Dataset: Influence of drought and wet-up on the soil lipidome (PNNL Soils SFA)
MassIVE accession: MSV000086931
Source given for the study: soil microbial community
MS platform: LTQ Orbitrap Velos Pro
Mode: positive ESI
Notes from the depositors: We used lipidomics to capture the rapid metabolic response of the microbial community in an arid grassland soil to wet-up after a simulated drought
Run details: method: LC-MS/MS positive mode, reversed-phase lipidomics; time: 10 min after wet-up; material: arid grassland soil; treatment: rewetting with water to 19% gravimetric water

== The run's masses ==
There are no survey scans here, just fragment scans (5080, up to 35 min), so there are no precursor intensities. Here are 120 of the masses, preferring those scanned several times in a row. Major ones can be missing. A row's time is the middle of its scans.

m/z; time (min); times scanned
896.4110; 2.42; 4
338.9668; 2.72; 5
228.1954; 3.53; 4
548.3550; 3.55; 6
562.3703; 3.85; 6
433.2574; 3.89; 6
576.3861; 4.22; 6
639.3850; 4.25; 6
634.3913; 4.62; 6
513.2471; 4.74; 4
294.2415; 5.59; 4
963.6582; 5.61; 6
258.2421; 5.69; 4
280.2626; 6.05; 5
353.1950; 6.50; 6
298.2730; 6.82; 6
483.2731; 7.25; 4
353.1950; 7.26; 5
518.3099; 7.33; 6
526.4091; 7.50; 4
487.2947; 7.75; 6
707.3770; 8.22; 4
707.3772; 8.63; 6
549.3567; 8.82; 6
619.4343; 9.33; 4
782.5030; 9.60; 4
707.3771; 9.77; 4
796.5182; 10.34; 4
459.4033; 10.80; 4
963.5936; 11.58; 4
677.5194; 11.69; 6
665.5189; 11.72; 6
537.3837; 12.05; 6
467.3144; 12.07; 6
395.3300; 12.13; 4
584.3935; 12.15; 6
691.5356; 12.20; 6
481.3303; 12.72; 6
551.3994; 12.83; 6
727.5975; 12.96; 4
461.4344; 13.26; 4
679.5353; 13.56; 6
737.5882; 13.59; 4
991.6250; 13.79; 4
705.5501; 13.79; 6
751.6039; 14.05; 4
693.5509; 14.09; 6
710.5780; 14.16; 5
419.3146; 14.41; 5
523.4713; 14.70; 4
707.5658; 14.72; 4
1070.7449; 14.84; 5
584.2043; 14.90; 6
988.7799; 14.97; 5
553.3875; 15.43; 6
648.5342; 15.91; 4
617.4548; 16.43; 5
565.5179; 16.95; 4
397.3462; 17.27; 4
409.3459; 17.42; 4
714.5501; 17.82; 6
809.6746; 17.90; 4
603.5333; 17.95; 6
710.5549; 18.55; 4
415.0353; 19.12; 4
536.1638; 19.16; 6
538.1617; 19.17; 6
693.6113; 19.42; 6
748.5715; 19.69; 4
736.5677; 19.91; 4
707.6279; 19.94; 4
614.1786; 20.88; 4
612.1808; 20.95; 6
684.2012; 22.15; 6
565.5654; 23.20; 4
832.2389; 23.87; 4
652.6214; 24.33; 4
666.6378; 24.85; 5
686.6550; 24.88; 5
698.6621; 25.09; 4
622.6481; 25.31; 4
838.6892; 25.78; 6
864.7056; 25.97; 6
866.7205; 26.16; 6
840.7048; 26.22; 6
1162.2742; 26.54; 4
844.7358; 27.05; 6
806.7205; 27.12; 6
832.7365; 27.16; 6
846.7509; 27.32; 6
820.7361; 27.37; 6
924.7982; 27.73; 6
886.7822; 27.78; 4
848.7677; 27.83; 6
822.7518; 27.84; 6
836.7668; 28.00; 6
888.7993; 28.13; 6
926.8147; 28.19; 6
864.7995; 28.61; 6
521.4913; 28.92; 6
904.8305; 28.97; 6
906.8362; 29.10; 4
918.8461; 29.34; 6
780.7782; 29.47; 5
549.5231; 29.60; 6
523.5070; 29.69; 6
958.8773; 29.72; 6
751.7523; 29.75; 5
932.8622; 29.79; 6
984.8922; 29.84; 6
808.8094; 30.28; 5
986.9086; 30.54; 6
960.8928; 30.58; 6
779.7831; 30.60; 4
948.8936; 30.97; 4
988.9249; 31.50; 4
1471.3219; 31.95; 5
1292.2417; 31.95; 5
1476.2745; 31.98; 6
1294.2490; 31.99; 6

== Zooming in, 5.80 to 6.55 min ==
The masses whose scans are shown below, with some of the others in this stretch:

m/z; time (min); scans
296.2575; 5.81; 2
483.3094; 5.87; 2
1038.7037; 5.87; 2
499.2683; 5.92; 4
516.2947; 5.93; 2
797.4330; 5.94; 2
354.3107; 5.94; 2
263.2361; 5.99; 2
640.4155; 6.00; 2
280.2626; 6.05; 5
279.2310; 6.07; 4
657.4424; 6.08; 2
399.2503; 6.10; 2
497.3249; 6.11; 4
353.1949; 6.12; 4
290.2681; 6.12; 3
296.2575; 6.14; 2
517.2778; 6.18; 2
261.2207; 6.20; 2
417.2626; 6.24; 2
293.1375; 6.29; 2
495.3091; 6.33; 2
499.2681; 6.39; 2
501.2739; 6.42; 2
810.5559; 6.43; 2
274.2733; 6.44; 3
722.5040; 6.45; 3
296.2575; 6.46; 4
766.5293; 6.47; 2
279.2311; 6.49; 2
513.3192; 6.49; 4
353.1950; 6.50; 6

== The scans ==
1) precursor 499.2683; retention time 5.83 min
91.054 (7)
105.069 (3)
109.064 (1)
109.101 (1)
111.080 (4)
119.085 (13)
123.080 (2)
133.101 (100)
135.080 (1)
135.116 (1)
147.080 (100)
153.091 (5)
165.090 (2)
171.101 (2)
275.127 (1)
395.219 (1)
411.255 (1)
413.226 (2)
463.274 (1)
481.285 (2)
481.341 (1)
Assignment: Tentative composition C29H39O7+.
Peaks:
m/z 153.091 C9H13O2+
m/z 147.080 C10H11O+
m/z 133.101 C10H13+
m/z 119.085 C9H11+
m/z 91.054 C7H7+

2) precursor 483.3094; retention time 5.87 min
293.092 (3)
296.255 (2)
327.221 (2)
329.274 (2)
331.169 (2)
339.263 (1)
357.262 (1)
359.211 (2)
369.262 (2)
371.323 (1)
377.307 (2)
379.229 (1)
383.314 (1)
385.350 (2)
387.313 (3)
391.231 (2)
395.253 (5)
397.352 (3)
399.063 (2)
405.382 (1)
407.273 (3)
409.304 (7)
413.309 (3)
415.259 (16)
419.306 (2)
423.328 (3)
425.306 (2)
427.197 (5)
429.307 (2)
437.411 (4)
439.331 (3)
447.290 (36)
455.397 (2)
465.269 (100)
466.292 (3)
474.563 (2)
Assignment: The ion is C30H43O5+. A better scan would help confirm this. Some main peaks are unassigned, so the spectrum may be mixed.

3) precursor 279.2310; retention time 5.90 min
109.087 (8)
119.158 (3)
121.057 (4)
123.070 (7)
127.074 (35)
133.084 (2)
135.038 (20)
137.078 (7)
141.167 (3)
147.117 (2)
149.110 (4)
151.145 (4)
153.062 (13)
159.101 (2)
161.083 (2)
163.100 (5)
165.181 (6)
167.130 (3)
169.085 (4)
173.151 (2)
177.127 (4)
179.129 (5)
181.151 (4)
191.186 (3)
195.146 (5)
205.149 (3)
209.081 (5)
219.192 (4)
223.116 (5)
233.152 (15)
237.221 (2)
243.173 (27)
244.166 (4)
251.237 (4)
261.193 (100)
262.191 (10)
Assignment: Tentative composition C18H31O2+. Some main peaks are unassigned, so the spectrum may be mixed.

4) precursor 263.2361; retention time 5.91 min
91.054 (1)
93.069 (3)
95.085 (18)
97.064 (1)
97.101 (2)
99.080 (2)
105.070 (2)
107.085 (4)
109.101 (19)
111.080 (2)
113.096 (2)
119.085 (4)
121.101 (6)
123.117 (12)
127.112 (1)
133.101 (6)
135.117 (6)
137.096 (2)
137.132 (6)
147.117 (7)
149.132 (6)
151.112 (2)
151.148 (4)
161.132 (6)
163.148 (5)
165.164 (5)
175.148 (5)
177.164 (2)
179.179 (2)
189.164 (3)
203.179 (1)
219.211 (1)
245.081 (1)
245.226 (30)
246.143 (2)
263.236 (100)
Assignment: The ion is C18H31O+.
Peaks:
m/z 263.236 precursor
m/z 245.226 C18H29+
m/z 219.211 C16H27+
m/z 203.179 C15H23+
m/z 189.164 C14H21+
m/z 179.179 C13H23+
m/z 177.164 C13H21+
m/z 175.148 C13H19+
m/z 165.164 C12H21+
m/z 163.148 C12H19+
m/z 161.132 C12H17+
m/z 151.148 C11H19+
m/z 151.112 C10H15O+
m/z 149.132 C11H17+
m/z 147.117 C11H15+
m/z 137.132 C10H17+
m/z 137.096 C9H13O+
m/z 135.117 C10H15+
m/z 133.101 C10H13+
m/z 127.112 C8H15O+
m/z 123.117 C9H15+
m/z 121.101 C9H13+
m/z 119.085 C9H11+
m/z 113.096 C7H13O+
m/z 111.080 C7H11O+
m/z 109.101 C8H13+
m/z 107.085 C8H11+
m/z 105.070 C8H9+
m/z 99.080 C6H11O+
m/z 97.101 C7H13+
m/z 97.064 C6H9O+
m/z 95.085 C7H11+
m/z 93.069 C7H9+
m/z 91.054 C7H7+

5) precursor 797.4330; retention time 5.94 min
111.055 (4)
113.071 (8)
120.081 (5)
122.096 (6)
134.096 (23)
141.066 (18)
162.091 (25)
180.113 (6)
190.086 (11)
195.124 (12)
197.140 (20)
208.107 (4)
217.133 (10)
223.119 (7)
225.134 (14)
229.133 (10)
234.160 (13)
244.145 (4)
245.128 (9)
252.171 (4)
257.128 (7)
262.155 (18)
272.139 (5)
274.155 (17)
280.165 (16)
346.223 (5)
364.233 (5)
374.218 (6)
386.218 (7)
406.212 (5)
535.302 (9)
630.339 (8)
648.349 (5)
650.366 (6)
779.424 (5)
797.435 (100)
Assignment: Losses from the precursor: H2O to 779.424. Small ions: 141.066 C6H9N2O2+, 134.096 C9H12N+, 122.096 C8H12N+, 120.081 C8H10N+, 113.071 C5H9N2O+, 111.055 C5H7N2O+.

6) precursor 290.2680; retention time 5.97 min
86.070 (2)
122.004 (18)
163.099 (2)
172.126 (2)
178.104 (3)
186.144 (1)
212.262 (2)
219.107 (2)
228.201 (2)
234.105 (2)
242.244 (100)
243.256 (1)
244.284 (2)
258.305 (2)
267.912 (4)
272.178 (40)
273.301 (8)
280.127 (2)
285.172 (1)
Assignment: Tentative composition C16H36NO3+. A better scan would help confirm this. Some main peaks are unassigned, so the spectrum may be mixed.

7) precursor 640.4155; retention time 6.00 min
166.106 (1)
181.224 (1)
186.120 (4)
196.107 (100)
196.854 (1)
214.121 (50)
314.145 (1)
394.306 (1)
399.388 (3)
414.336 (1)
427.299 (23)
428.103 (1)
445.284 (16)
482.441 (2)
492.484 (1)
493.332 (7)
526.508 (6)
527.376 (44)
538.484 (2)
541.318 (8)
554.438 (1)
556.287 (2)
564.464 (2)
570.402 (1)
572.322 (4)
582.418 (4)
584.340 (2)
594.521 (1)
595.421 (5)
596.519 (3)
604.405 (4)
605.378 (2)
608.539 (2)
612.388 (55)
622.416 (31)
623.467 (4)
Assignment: Tentatively Enniatin B, CC(C)C1OC(=O)C(C(C)C)N(C)C(=O)C(C(C)C)OC(=O)C(C(C)C)N(C)C(=O)C(C(C)C)OC(=O)C(C(C)C)N(C)C1=O (C33H57N3O9, [M+H]+). A better scan would help confirm this.
Peaks:
m/z 493.332 C32H45O4+
m/z 427.299 C19H43N2O8+
m/z 196.107 C9H14N3O2+
Structure candidates for C33H57N3O9 [M+H]+, most likely first:
Enniatin B, CC(C)C1OC(=O)C(C(C)C)N(C)C(=O)C(C(C)C)OC(=O)C(C(C)C)N(C)C(=O)C(C(C)C)OC(=O)C(C(C)C)N(C)C1=O, p=0.59
CCC(C)C1OC(=O)C(C(C)C)NC(=O)C(C(C)C)OC(=O)C(C(C)C)N(C)C(=O)C(C(C)C)OC(=O)C(C(C)C)N(C)C1=O, p=0.05
CCCC1OC(=O)C(C(C)C)N(C)C(=O)C(CCC)OC(=O)C(C(C)C)N(C)C(=O)C(CCC)OC(=O)C(C(C)C)N(C)C1=O, p=0.05
other, p=0.31

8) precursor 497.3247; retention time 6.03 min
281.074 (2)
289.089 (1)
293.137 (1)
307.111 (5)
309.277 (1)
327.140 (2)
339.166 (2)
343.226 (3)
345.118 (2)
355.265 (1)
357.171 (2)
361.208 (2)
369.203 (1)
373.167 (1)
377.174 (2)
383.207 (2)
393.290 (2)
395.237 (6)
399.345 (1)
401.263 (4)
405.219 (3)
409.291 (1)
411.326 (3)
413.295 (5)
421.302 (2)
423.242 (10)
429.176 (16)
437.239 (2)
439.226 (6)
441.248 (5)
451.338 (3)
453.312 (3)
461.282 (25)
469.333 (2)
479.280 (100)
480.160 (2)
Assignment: The ion is C31H45O5+. A better scan would help confirm this. Some main peaks are unassigned, so the spectrum may be mixed.

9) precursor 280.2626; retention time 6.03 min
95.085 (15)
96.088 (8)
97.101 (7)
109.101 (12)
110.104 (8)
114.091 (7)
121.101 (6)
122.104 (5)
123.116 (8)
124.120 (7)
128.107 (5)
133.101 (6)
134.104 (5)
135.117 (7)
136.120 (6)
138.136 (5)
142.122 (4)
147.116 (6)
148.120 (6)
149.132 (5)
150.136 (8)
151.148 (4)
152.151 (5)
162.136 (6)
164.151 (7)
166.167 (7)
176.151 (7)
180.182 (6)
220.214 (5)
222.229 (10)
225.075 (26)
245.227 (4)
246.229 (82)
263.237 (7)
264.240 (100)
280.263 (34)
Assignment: The ion is C18H34NO+. A better scan would help confirm this. Some main peaks are unassigned, so the spectrum may be mixed.

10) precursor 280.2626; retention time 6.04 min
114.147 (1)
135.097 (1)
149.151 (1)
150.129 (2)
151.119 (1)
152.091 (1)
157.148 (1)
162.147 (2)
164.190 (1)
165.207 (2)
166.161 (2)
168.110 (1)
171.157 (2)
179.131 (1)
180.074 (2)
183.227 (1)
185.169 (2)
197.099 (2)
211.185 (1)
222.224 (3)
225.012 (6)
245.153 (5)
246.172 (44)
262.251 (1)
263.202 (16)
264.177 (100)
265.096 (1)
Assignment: Tentative composition C18H34NO+. Some main peaks are unassigned, so the spectrum may be mixed.

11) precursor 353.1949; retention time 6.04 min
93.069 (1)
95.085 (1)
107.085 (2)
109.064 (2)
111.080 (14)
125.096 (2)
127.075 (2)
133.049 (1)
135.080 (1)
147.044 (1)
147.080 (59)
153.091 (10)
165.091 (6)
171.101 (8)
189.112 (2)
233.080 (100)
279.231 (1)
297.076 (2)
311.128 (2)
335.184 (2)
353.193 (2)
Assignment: Likely formula C19H28O6 ([M+H]+, ion C19H29O6+).

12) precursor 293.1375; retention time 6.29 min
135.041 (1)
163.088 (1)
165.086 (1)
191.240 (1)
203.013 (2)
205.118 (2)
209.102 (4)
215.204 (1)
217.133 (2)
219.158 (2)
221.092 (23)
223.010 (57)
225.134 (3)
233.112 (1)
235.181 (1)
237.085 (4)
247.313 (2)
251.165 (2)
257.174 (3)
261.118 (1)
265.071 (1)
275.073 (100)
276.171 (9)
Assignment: The ion is C16H21O5+. A better scan would help confirm this. Some main peaks are unassigned, so the spectrum may be mixed.

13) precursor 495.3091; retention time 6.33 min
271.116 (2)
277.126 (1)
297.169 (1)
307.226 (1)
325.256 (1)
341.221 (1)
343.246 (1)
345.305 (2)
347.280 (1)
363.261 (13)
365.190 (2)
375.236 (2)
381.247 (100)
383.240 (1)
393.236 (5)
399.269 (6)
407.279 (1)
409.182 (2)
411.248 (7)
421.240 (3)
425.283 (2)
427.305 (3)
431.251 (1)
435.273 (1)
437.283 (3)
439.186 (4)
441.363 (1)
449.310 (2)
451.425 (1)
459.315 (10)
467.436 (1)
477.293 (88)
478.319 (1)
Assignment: Tentative composition C31H43O5+. Another ion of the same compound would help confirm this. Some main peaks are unassigned, so the spectrum may be mixed.

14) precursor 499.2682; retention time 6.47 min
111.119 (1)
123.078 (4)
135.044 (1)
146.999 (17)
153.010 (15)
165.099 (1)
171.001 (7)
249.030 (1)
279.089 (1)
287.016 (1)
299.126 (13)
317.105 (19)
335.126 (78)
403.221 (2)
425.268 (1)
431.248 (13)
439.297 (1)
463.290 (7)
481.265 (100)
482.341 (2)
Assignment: Tentative composition C29H39O7+. A better scan would help confirm this. Some main peaks are unassigned, so the spectrum may be mixed.

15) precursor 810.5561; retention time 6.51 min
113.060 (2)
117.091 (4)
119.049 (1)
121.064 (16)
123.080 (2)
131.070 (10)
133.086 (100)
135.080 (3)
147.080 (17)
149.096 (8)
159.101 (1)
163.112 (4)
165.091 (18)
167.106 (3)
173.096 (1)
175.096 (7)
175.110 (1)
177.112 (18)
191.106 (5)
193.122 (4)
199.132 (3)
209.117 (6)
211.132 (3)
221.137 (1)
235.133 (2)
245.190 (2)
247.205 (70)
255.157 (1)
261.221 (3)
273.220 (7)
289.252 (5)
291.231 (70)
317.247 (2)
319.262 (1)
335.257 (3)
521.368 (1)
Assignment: [M+NH4]+ of C41H76O14; a weak lead is CCCCCCCCCc1ccc(OCCOCCOCCOCCOCCOCCOCCOCCOCCOCCOCCOCCOCCO)cc1 or something close to it.
Peaks:
m/z 291.231 C19H31O2+
m/z 289.252 C20H33O+
m/z 273.220 C19H29O+
m/z 247.205 C17H27O+
m/z 209.117 C12H17O3+
m/z 193.122 C12H17O2+
m/z 191.106 C12H15O2+
m/z 177.112 C8H17O4+
m/z 175.096 C8H15O4+
m/z 165.091 C10H13O2+
m/z 163.112 C11H15O+
m/z 149.096 C10H13O+
m/z 147.080 C10H11O+
m/z 133.086 C6H13O3+
m/z 131.070 C6H11O3+
m/z 121.064 C8H9O+
m/z 117.091 C6H13O2+
Structure candidates for C41H76O14 [M+NH4]+, most likely first:
CCCCCCCCCc1ccc(OCCOCCOCCOCCOCCOCCOCCOCCOCCOCCOCCOCCOCCO)cc1, p=0.38
CCC(C)CCC(CC)c1ccc(OCCOCCOCCOCCOCCOCCOCCOCCOCCOCCOCCOCCOCCO)cc1, p=0.06
CCCCCCC(C)(C)c1ccc(OCCOCCOCCOCCOCCOCCOCCOCCOCCOCCOCCOCCOCCO)cc1, p=0.05
CCCCCC(C)(CC)c1ccc(OCCOCCOCCOCCOCCOCCOCCOCCOCCOCCOCCOCCOCCO)cc1, p=0.04
other, p=0.47

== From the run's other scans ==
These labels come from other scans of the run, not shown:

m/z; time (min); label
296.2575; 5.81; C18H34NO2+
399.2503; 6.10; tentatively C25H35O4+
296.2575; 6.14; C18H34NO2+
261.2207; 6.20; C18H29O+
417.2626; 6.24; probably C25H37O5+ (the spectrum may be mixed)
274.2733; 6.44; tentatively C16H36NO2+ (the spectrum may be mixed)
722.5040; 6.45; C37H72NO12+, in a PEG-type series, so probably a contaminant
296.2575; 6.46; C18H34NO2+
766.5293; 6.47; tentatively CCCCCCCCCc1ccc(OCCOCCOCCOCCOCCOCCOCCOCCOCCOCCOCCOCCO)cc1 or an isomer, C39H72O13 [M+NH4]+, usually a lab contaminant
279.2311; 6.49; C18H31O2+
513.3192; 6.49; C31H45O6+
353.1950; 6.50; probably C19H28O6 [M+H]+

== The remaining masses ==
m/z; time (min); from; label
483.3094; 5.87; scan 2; probably C30H43O5+ (the spectrum may be mixed)
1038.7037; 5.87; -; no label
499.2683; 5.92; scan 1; tentatively C29H39O7+
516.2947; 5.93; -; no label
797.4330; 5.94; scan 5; no label
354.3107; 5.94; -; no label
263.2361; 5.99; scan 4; C18H31O+
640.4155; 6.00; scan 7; tentatively Enniatin B, C33H57N3O9 [M+H]+
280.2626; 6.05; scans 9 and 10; probably C18H34NO+ (the spectrum may be mixed)
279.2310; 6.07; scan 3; tentatively C18H31O2+ (the spectrum may be mixed)
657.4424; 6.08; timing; probably [M+NH4]+ of the molecule that gives 640.4155 (tentatively Enniatin B)
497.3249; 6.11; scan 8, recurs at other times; probably C31H45O5+ (the spectrum may be mixed) (perhaps background, or a peak's tail)
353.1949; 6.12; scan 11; probably C19H28O6 [M+H]+
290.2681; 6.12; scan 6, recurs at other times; tentatively C16H36NO3+ (the spectrum may be mixed) (perhaps background, or a peak's tail)
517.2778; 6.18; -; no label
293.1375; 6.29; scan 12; probably C16H21O5+ (the spectrum may be mixed)
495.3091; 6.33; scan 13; tentatively C31H43O5+ (the spectrum may be mixed)
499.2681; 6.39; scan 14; tentatively C29H39O7+ (the spectrum may be mixed)
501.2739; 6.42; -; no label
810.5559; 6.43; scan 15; tentatively CCCCCCCCCc1ccc(OCCOCCOCCOCCOCCOCCOCCOCCOCCOCCOCCOCCOCCO)cc1 or an isomer, C41H76O14 [M+NH4]+, usually a lab contaminant

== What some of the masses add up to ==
- At 6.00 min, 2 masses probably come from one molecule, tentatively Enniatin B (C33H57N3O9): 640.4155 [M+H]+ and 657.4424 [M+NH4]+.